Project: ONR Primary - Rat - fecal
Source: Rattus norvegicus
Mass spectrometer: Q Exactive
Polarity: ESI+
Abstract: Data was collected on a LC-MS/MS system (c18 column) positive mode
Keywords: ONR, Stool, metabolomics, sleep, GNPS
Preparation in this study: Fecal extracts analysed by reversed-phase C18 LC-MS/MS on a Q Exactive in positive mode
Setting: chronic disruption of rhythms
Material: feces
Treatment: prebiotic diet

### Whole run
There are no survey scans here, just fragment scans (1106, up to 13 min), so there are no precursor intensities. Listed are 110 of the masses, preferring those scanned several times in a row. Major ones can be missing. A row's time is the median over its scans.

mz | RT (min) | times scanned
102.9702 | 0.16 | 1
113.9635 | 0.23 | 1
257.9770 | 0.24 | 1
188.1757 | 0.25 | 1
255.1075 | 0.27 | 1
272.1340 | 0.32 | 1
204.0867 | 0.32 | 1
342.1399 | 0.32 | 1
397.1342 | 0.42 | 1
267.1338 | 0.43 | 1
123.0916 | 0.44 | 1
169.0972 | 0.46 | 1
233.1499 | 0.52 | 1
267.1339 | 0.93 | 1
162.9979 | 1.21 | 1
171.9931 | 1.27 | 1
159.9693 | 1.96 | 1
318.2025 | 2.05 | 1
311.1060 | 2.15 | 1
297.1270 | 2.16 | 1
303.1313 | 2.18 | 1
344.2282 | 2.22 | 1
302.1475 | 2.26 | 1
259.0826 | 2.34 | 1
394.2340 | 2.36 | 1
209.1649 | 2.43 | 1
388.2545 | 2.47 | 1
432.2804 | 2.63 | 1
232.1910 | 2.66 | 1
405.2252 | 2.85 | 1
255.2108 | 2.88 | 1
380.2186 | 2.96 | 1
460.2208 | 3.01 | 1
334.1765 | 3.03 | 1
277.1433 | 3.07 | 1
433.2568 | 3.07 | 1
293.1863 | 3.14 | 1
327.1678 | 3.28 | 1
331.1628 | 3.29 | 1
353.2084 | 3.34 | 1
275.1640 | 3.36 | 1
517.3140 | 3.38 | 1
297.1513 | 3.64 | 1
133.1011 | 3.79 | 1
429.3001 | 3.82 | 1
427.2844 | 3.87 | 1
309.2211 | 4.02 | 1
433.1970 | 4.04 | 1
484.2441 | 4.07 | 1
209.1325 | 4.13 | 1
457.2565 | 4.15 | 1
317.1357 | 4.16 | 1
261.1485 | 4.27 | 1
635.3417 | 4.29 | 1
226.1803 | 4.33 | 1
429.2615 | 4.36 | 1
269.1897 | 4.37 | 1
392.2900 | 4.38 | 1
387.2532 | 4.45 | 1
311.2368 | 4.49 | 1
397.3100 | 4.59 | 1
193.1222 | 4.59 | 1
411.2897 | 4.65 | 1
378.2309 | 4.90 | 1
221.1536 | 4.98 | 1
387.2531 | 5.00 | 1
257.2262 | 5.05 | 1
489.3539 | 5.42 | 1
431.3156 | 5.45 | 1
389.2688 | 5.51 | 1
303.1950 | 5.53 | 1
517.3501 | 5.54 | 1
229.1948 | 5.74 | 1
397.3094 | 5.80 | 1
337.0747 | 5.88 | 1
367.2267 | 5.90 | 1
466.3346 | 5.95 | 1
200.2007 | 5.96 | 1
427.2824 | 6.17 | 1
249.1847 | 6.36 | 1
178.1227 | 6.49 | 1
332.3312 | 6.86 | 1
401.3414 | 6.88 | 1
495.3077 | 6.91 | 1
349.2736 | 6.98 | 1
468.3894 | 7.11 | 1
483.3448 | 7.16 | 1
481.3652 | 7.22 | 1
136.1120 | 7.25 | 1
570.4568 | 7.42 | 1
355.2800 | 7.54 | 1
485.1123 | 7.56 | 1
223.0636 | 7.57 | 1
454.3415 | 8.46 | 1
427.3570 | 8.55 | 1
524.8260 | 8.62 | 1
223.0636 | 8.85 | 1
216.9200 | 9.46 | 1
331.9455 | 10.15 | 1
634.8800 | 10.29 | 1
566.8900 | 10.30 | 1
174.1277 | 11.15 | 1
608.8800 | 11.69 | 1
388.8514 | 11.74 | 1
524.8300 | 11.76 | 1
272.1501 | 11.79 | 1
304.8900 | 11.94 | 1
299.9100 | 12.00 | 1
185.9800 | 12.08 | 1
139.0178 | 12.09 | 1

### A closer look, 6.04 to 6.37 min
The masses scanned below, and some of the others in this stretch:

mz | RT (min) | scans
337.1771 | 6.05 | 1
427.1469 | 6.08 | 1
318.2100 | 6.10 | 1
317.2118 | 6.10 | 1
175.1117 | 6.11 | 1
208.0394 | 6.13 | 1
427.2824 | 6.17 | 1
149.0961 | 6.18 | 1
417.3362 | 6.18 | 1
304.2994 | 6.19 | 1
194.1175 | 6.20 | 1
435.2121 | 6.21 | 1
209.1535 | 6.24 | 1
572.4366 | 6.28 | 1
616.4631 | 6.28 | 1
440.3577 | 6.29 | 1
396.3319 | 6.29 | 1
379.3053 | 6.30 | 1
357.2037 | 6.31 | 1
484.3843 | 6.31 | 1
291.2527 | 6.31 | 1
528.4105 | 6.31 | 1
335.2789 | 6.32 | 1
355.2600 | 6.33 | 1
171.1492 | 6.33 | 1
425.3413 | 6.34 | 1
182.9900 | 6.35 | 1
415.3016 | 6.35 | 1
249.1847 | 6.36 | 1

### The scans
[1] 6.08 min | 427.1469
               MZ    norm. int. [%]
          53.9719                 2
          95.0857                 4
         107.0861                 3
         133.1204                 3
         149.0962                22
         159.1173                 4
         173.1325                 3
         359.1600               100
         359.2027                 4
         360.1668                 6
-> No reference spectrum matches. Candidate ion formulas, none certain: C20H24N2NaO7+ 0.34. Low-mass fragments fit 149.0962 C10H13O+.

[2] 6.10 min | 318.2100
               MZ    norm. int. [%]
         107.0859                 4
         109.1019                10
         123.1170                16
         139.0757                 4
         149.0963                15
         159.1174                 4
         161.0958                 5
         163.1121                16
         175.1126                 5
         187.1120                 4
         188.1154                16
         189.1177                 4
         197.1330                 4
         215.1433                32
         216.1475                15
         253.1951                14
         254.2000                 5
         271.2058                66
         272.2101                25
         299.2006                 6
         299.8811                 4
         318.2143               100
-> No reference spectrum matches. No confident formula. Low-mass fragments fit 123.1170 C9H15+, 109.1019 C8H13+, 107.0859 C8H11+.

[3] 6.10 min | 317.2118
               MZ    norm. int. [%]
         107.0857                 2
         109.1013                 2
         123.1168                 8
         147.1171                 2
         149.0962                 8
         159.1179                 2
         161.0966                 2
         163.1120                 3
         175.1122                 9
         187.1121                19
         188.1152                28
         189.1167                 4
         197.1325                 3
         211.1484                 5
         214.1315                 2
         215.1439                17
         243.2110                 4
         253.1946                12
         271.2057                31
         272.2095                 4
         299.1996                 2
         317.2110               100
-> Likely formula C20H28O3 ([M+H]+, ion C20H29O3+). Class: Prenol lipids.
Assigned peaks:
- 107.0857 = C8H11+
- 109.1013 = C8H13+
- 123.1168 = C9H15+
- 147.1171 = C11H15+
- 149.0962 = C10H13O+
- 159.1179 = C12H15+
- 161.0966 = C11H13O+
- 163.1120 = C11H15O+
- 175.1122 = C12H15O+
- 187.1121 = C13H15O+
- 197.1325 = C15H17+
- 211.1484 = C16H19+
- 215.1439 = C15H19O+
- 243.2110 = C18H27+ loss of C2H2O3
- 253.1946 = C19H25+ loss of CH2O2 + H2O
- 271.2057 = C19H27O+ loss of CH2O2
- 299.1996 = C20H27O2+ loss of H2O
- 317.2110 = C20H29O3+ (precursor)

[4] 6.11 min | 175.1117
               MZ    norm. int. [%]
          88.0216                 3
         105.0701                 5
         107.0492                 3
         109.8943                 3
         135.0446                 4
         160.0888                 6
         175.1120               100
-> Likely formula C12H14O ([M+H]+, ion C12H15O+).
Ranked candidates for C12H14O [M+H]+:
- 3-ethenyl-1,3-dimethylbicyclo[2.2.2]octa-5,7-dien-2-one, C=CC1(C)C(=O)C2(C)C=CC1C=C2 0.34
- 2,4,5,6-tetramethyl-1-benzofuran, Cc1cc2c(C)c(C)c(C)cc2o1 0.05
- CC1=C2CCC=CC2(C)C=CC1=O (in silico) 0.05
- something else 0.56
Assigned peaks:
- 105.0701 = C8H9+ loss of C4H6O
- 107.0492 = C7H7O+ loss of C5H8
- 160.0888 = C11H12O+•
- 175.1120 = C12H15O+ (precursor)

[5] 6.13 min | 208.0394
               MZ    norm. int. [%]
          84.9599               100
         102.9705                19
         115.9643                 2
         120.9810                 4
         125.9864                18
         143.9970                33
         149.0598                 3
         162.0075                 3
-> Likely calcium adduct ion: CaC7H10N3O2+.

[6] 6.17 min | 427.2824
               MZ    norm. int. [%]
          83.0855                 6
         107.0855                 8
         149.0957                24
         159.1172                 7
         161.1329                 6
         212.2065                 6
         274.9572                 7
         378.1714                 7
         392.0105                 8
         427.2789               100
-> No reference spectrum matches. No confident formula. Low-mass fragments fit 161.1329 C12H17+, 159.1172 C12H15+, 107.0855 C8H11+, 83.0855 C6H11+.

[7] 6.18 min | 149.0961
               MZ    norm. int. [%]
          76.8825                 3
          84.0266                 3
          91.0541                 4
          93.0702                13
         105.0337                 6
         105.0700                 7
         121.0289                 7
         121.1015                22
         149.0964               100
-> Likely formula C10H12O ([M+H]+, ion C10H13O+).
Ranked candidates for C10H12O [M+H]+:
- Mesitaldehyde, Cc1cc(C)c(C=O)c(C)c1 0.09
- Cuminaldehyde, CC(C)c1ccc(C=O)cc1 0.03
- 2,4,5-trimethylbenzaldehyde, Cc1cc(C)c(C=O)cc1C 0.03
- something else 0.85
Assigned peaks:
- 91.0541 = C7H7+ loss of C3H6O
- 93.0702 = C7H9+ loss of C3H4O
- 105.0337 = C7H5O+ loss of C3H8
- 105.0700 = C8H9+ loss of C2H4O
- 121.1015 = C9H13+ loss of CO
- 149.0964 = C10H13O+ (precursor)

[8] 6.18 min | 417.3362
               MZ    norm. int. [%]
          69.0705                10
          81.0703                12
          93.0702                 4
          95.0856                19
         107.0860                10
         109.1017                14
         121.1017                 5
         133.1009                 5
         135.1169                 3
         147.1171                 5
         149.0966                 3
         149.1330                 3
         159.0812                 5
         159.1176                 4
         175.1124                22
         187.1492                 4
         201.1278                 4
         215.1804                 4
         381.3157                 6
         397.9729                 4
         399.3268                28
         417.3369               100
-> Composition C27H45O3+; not identified further. Class: Steroids and steroid derivatives.
Assigned peaks:
- 69.0705 = C5H9+
- 81.0703 = C6H9+
- 93.0702 = C7H9+
- 95.0856 = C7H11+
- 107.0860 = C8H11+
- 109.1017 = C8H13+
- 121.1017 = C9H13+
- 133.1009 = C10H13+
- 135.1169 = C10H15+
- 147.1171 = C11H15+
- 149.0966 = C10H13O+
- 149.1330 = C11H17+
- 159.0812 = C11H11O+
- 159.1176 = C12H15+
- 175.1124 = C12H15O+
- 187.1492 = C14H19+
- 201.1278 = C14H17O+
- 215.1804 = C16H23+
- 381.3157 = C27H41O+ loss of 2 H2O
- 399.3268 = C27H43O2+ loss of H2O
- 417.3369 = C27H45O3+ (precursor)

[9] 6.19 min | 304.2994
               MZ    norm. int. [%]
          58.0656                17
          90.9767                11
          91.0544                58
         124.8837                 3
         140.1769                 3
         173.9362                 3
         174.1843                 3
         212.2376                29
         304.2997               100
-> [M]+ of C21H38N; probably Benzododecinium, CCCCCCCCCCCC[N+](C)(C)Cc1ccccc1 or a near isomer. Class: Benzene and substituted derivatives.
Assigned peaks:
- 58.0656 = C3H8N+
- 91.0544 = C7H7+
- 212.2376 = C14H30N+ loss of C7H8
- 304.2997 = C21H38N+ (precursor)

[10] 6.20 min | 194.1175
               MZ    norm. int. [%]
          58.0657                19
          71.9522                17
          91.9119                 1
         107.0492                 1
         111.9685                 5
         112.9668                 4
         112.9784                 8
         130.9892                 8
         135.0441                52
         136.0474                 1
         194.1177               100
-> Likely formula C11H16NO2 ([M]+, ion C11H16NO2+).
Ranked candidates for C11H16NO2 [M]+:
- (4-carboxyphenyl)methyl-trimethylazanium, C[N+](C)(C)Cc1ccc(C(=O)O)cc1 0.48
- (3-carboxyphenyl)methyl-trimethylazanium, C[N+](C)(C)Cc1cccc(C(=O)O)c1 0.03
- something else 0.49
Assigned peaks:
- 58.0657 = C3H8N+
- 135.0441 = C8H7O2+ loss of C3H9N
- 194.1177 = C11H16NO2+ (precursor)

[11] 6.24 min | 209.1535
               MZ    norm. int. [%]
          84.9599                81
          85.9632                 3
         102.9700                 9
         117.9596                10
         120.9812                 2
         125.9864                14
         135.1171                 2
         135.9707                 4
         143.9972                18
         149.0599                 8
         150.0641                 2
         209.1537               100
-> Composition C13H21O2+; not identified further. This scan alone may not settle the call. Some main peaks are unassigned, so the spectrum may be mixed.

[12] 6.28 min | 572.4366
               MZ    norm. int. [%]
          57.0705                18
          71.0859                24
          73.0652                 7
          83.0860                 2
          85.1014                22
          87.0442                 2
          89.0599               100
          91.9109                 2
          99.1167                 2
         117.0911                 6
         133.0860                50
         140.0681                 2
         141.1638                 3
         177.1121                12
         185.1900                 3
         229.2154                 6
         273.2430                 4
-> [M+NH4]+ of C28H58O10; a weak lead is CCCCCCCCCCOCCOCCOCCOCCOCCOCCOCCOCCOCCO or something close to it. Class: Organooxygen compounds.
Assigned peaks:
- 57.0705 = C4H9+
- 71.0859 = C5H11+
- 73.0652 = C4H9O+
- 85.1014 = C6H13+
- 89.0599 = C4H9O2+
- 117.0911 = C6H13O2+
- 133.0860 = C6H13O3+
- 177.1121 = C8H17O4+

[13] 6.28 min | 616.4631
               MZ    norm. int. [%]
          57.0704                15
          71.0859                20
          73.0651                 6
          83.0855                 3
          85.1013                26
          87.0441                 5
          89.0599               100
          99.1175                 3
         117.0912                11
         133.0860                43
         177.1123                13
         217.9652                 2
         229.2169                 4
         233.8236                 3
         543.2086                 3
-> Likely formula C30H62O11 ([M+NH4]+, ion C30H66NO11+). Class: Organooxygen compounds.
Ranked candidates for C30H62O11 [M+NH4]+:
- CCCCCCCCCCOCCOCCOCCOCCOCCOCCOCCOCCOCCOCCO 0.46
- something else 0.54
Assigned peaks:
- 57.0704 = C4H9+
- 71.0859 = C5H11+
- 73.0651 = C4H9O+
- 85.1013 = C6H13+
- 87.0441 = C4H7O2+
- 89.0599 = C4H9O2+
- 117.0912 = C6H13O2+
- 133.0860 = C6H13O3+
- 177.1123 = C8H17O4+

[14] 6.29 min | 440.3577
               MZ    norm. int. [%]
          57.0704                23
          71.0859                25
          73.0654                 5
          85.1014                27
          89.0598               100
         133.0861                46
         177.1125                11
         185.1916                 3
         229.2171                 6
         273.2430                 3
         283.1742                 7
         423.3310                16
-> [M+NH4]+ of C22H46O7; a weak lead is CCCCCCCCCCOCCOCCOCCOCCOCCOCCO or something close to it. Class: Organooxygen compounds.
Assigned peaks:
- 57.0704 = C4H9+
- 71.0859 = C5H11+
- 73.0654 = C4H9O+
- 85.1014 = C6H13+
- 89.0598 = C4H9O2+
- 133.0861 = C6H13O3+
- 177.1125 = C8H17O4+
- 229.2171 = C14H29O2+
- 283.1742 = C12H27O7+
- 423.3310 = C22H47O7+ loss of NH3

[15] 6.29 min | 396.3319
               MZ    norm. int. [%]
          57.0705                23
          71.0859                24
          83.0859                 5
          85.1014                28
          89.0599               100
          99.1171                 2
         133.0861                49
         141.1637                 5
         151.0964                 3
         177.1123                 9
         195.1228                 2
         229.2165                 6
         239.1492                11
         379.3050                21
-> [M+NH4]+ of C20H42O6; a weak lead is 2-[2-[2-[2-(2-decoxyethoxy)ethoxy]ethoxy]ethoxy]ethanol, CCCCCCCCCCOCCOCCOCCOCCOCCO or something close to it. Class: Organooxygen compounds.
Assigned peaks:
- 57.0705 = C4H9+
- 71.0859 = C5H11+
- 83.0859 = C6H11+
- 85.1014 = C6H13+
- 89.0599 = C4H9O2+
- 133.0861 = C6H13O3+
- 141.1637 = C10H21+
- 177.1123 = C8H17O4+
- 239.1492 = C10H23O6+
- 379.3050 = C20H43O6+ loss of NH3

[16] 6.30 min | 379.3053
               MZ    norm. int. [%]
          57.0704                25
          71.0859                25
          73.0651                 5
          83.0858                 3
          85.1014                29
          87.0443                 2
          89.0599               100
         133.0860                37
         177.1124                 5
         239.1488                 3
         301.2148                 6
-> Appears at about the same time as scan 15, and the two masses fit one molecule, C20H42O6, as [M+NH4]+ there and [M+H]+ here. So this ion is probably C20H43O6+.
Assigned peaks:
- 57.0704 = C4H9+
- 71.0859 = C5H11+
- 73.0651 = C4H9O+
- 85.1014 = C6H13+
- 89.0599 = C4H9O2+
- 133.0860 = C6H13O3+
- 177.1124 = C8H17O4+

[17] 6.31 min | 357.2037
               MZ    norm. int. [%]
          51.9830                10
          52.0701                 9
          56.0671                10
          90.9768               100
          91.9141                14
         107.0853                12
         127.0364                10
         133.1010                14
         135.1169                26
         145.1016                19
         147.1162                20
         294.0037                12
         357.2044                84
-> Best ion formula, uncertain: C20H30NaO4+.

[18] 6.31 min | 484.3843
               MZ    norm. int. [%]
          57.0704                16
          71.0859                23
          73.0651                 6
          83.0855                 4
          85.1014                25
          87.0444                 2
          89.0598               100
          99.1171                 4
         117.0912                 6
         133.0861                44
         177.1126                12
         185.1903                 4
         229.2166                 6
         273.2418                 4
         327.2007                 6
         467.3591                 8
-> [M+NH4]+ of C24H50O8; a weak lead is CCCCCCCCCCOCCOCCOCCOCCOCCOCCOCCO or something close to it. Class: Organooxygen compounds.
Assigned peaks:
- 57.0704 = C4H9+
- 71.0859 = C5H11+
- 73.0651 = C4H9O+
- 85.1014 = C6H13+
- 89.0598 = C4H9O2+
- 117.0912 = C6H13O2+
- 133.0861 = C6H13O3+
- 177.1126 = C8H17O4+
- 229.2166 = C14H29O2+
- 327.2007 = C14H31O8+
- 467.3591 = C24H51O8+ loss of NH3

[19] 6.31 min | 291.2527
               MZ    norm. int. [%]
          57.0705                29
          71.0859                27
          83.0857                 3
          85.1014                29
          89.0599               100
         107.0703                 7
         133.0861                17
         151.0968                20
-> [M+H]+ of C16H34O4; a weak lead is 2-[2-(2-decoxyethoxy)ethoxy]ethanol, CCCCCCCCCCOCCOCCOCCO or something close to it. Class: Organooxygen compounds.
Assigned peaks:
- 57.0705 = C4H9+
- 71.0859 = C5H11+
- 85.1014 = C6H13+
- 107.0703 = C4H11O3+
- 151.0968 = C6H15O4+

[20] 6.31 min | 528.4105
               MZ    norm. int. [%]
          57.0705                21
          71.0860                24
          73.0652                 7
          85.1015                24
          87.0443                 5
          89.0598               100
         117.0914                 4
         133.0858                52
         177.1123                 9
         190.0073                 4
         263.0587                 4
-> [M+NH4]+ of C26H54O9; probably CCCCCCCCCCOCCOCCOCCOCCOCCOCCOCCOCCO or a near isomer. Class: Organooxygen compounds.
Assigned peaks:
- 57.0705 = C4H9+
- 71.0860 = C5H11+
- 73.0652 = C4H9O+
- 85.1015 = C6H13+
- 87.0443 = C4H7O2+
- 89.0598 = C4H9O2+
- 117.0914 = C6H13O2+
- 133.0858 = C6H13O3+
- 177.1123 = C8H17O4+

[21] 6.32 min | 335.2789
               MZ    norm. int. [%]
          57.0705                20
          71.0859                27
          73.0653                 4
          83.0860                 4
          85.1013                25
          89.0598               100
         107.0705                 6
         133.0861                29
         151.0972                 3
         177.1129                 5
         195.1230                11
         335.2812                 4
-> [M+H]+ of C18H38O5; a weak lead is 2-[2-[2-(2-decoxyethoxy)ethoxy]ethoxy]ethanol, CCCCCCCCCCOCCOCCOCCOCCO or something close to it. Class: Organooxygen compounds.
Assigned peaks:
- 57.0705 = C4H9+
- 71.0859 = C5H11+
- 73.0653 = C4H9O+
- 85.1013 = C6H13+
- 107.0705 = C4H11O3+
- 195.1230 = C8H19O5+
- 335.2812 = C18H39O5+ (precursor)

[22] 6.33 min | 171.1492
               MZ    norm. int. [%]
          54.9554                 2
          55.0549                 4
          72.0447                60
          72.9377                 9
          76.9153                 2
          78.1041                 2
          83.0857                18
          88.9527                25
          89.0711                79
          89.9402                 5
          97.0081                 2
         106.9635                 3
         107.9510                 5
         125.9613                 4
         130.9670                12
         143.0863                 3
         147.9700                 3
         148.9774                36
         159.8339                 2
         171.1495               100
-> Composition C9H19N2O+; not identified further.
Ranked candidates for C9H18N2O [M+H]+:
- 3-Cyclohexyl-1,1-dimethylurea, CN(C)C(=O)NC1CCCCC1 0.38
- something else 0.62
Assigned peaks:
- 55.0549 = C4H7+
- 72.0447 = C3H6NO+ loss of C6H13N
- 83.0857 = C6H11+ loss of C3H8N2O
- 89.0711 = C3H9N2O+ loss of C6H10
- 171.1495 = C9H19N2O+ (precursor)

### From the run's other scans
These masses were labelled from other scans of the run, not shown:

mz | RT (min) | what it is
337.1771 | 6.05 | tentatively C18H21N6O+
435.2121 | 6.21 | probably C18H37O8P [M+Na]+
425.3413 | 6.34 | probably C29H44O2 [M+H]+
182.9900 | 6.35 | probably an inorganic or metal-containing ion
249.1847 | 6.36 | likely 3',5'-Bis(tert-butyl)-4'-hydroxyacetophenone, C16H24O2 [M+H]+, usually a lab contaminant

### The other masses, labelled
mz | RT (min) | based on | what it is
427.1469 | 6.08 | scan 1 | no label
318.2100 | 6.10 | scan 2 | no label
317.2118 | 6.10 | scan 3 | probably C20H28O3 [M+H]+
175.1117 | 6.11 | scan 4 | probably C12H14O [M+H]+
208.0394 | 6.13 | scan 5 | probably a calcium adduct ion
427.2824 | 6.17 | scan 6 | no label
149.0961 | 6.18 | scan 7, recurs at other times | probably C10H12O [M+H]+ (perhaps background, or a peak's tail)
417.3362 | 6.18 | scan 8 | C27H45O3+
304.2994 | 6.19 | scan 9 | likely Benzododecinium or an isomer, C21H38N [M]+, usually a lab contaminant
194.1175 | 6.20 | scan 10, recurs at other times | probably C11H16NO2 [M]+ (perhaps background, or a peak's tail)
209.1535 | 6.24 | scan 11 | probably C13H21O2+ (the spectrum may be mixed)
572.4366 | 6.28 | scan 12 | tentatively CCCCCCCCCCOCCOCCOCCOCCOCCOCCOCCOCCOCCO or an isomer, C28H58O10 [M+NH4]+, usually a lab contaminant
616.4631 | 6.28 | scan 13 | probably C30H62O11 [M+NH4]+, in a PEG-type series, so probably a contaminant
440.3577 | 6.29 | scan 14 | tentatively CCCCCCCCCCOCCOCCOCCOCCOCCOCCO or an isomer, C22H46O7 [M+NH4]+, usually a lab contaminant
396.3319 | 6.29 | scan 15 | tentatively 2-[2-[2-[2-(2-decoxyethoxy)ethoxy]ethoxy]ethoxy]ethanol or an isomer, C20H42O6 [M+NH4]+, usually a lab contaminant
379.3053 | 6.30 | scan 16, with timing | probably [M+H]+ of the molecule that gives 396.3319 (C20H42O6), usually a lab contaminant
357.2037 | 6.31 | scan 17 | tentatively C20H30NaO4+
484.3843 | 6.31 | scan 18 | tentatively CCCCCCCCCCOCCOCCOCCOCCOCCOCCOCCO or an isomer, C24H50O8 [M+NH4]+, usually a lab contaminant
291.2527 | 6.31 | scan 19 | tentatively 2-[2-(2-decoxyethoxy)ethoxy]ethanol or an isomer, C16H34O4 [M+H]+, usually a lab contaminant
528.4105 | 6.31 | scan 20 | likely CCCCCCCCCCOCCOCCOCCOCCOCCOCCOCCOCCO or an isomer, C26H54O9 [M+NH4]+, usually a lab contaminant
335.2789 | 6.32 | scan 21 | tentatively 2-[2-[2-(2-decoxyethoxy)ethoxy]ethoxy]ethanol or an isomer, C18H38O5 [M+H]+, usually a lab contaminant
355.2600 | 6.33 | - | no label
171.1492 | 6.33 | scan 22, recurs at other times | C9H19N2O+ (perhaps background, or a peak's tail)
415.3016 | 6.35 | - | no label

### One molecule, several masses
- At 6.29 min, 2 masses probably come from one molecule, tentatively 2-[2-[2-[2-(2-decoxyethoxy)ethoxy]ethoxy]ethoxy]ethanol or an isomer (C20H42O6), usually a lab contaminant: 396.3319 [M+NH4]+ and 379.3053 [M+H]+.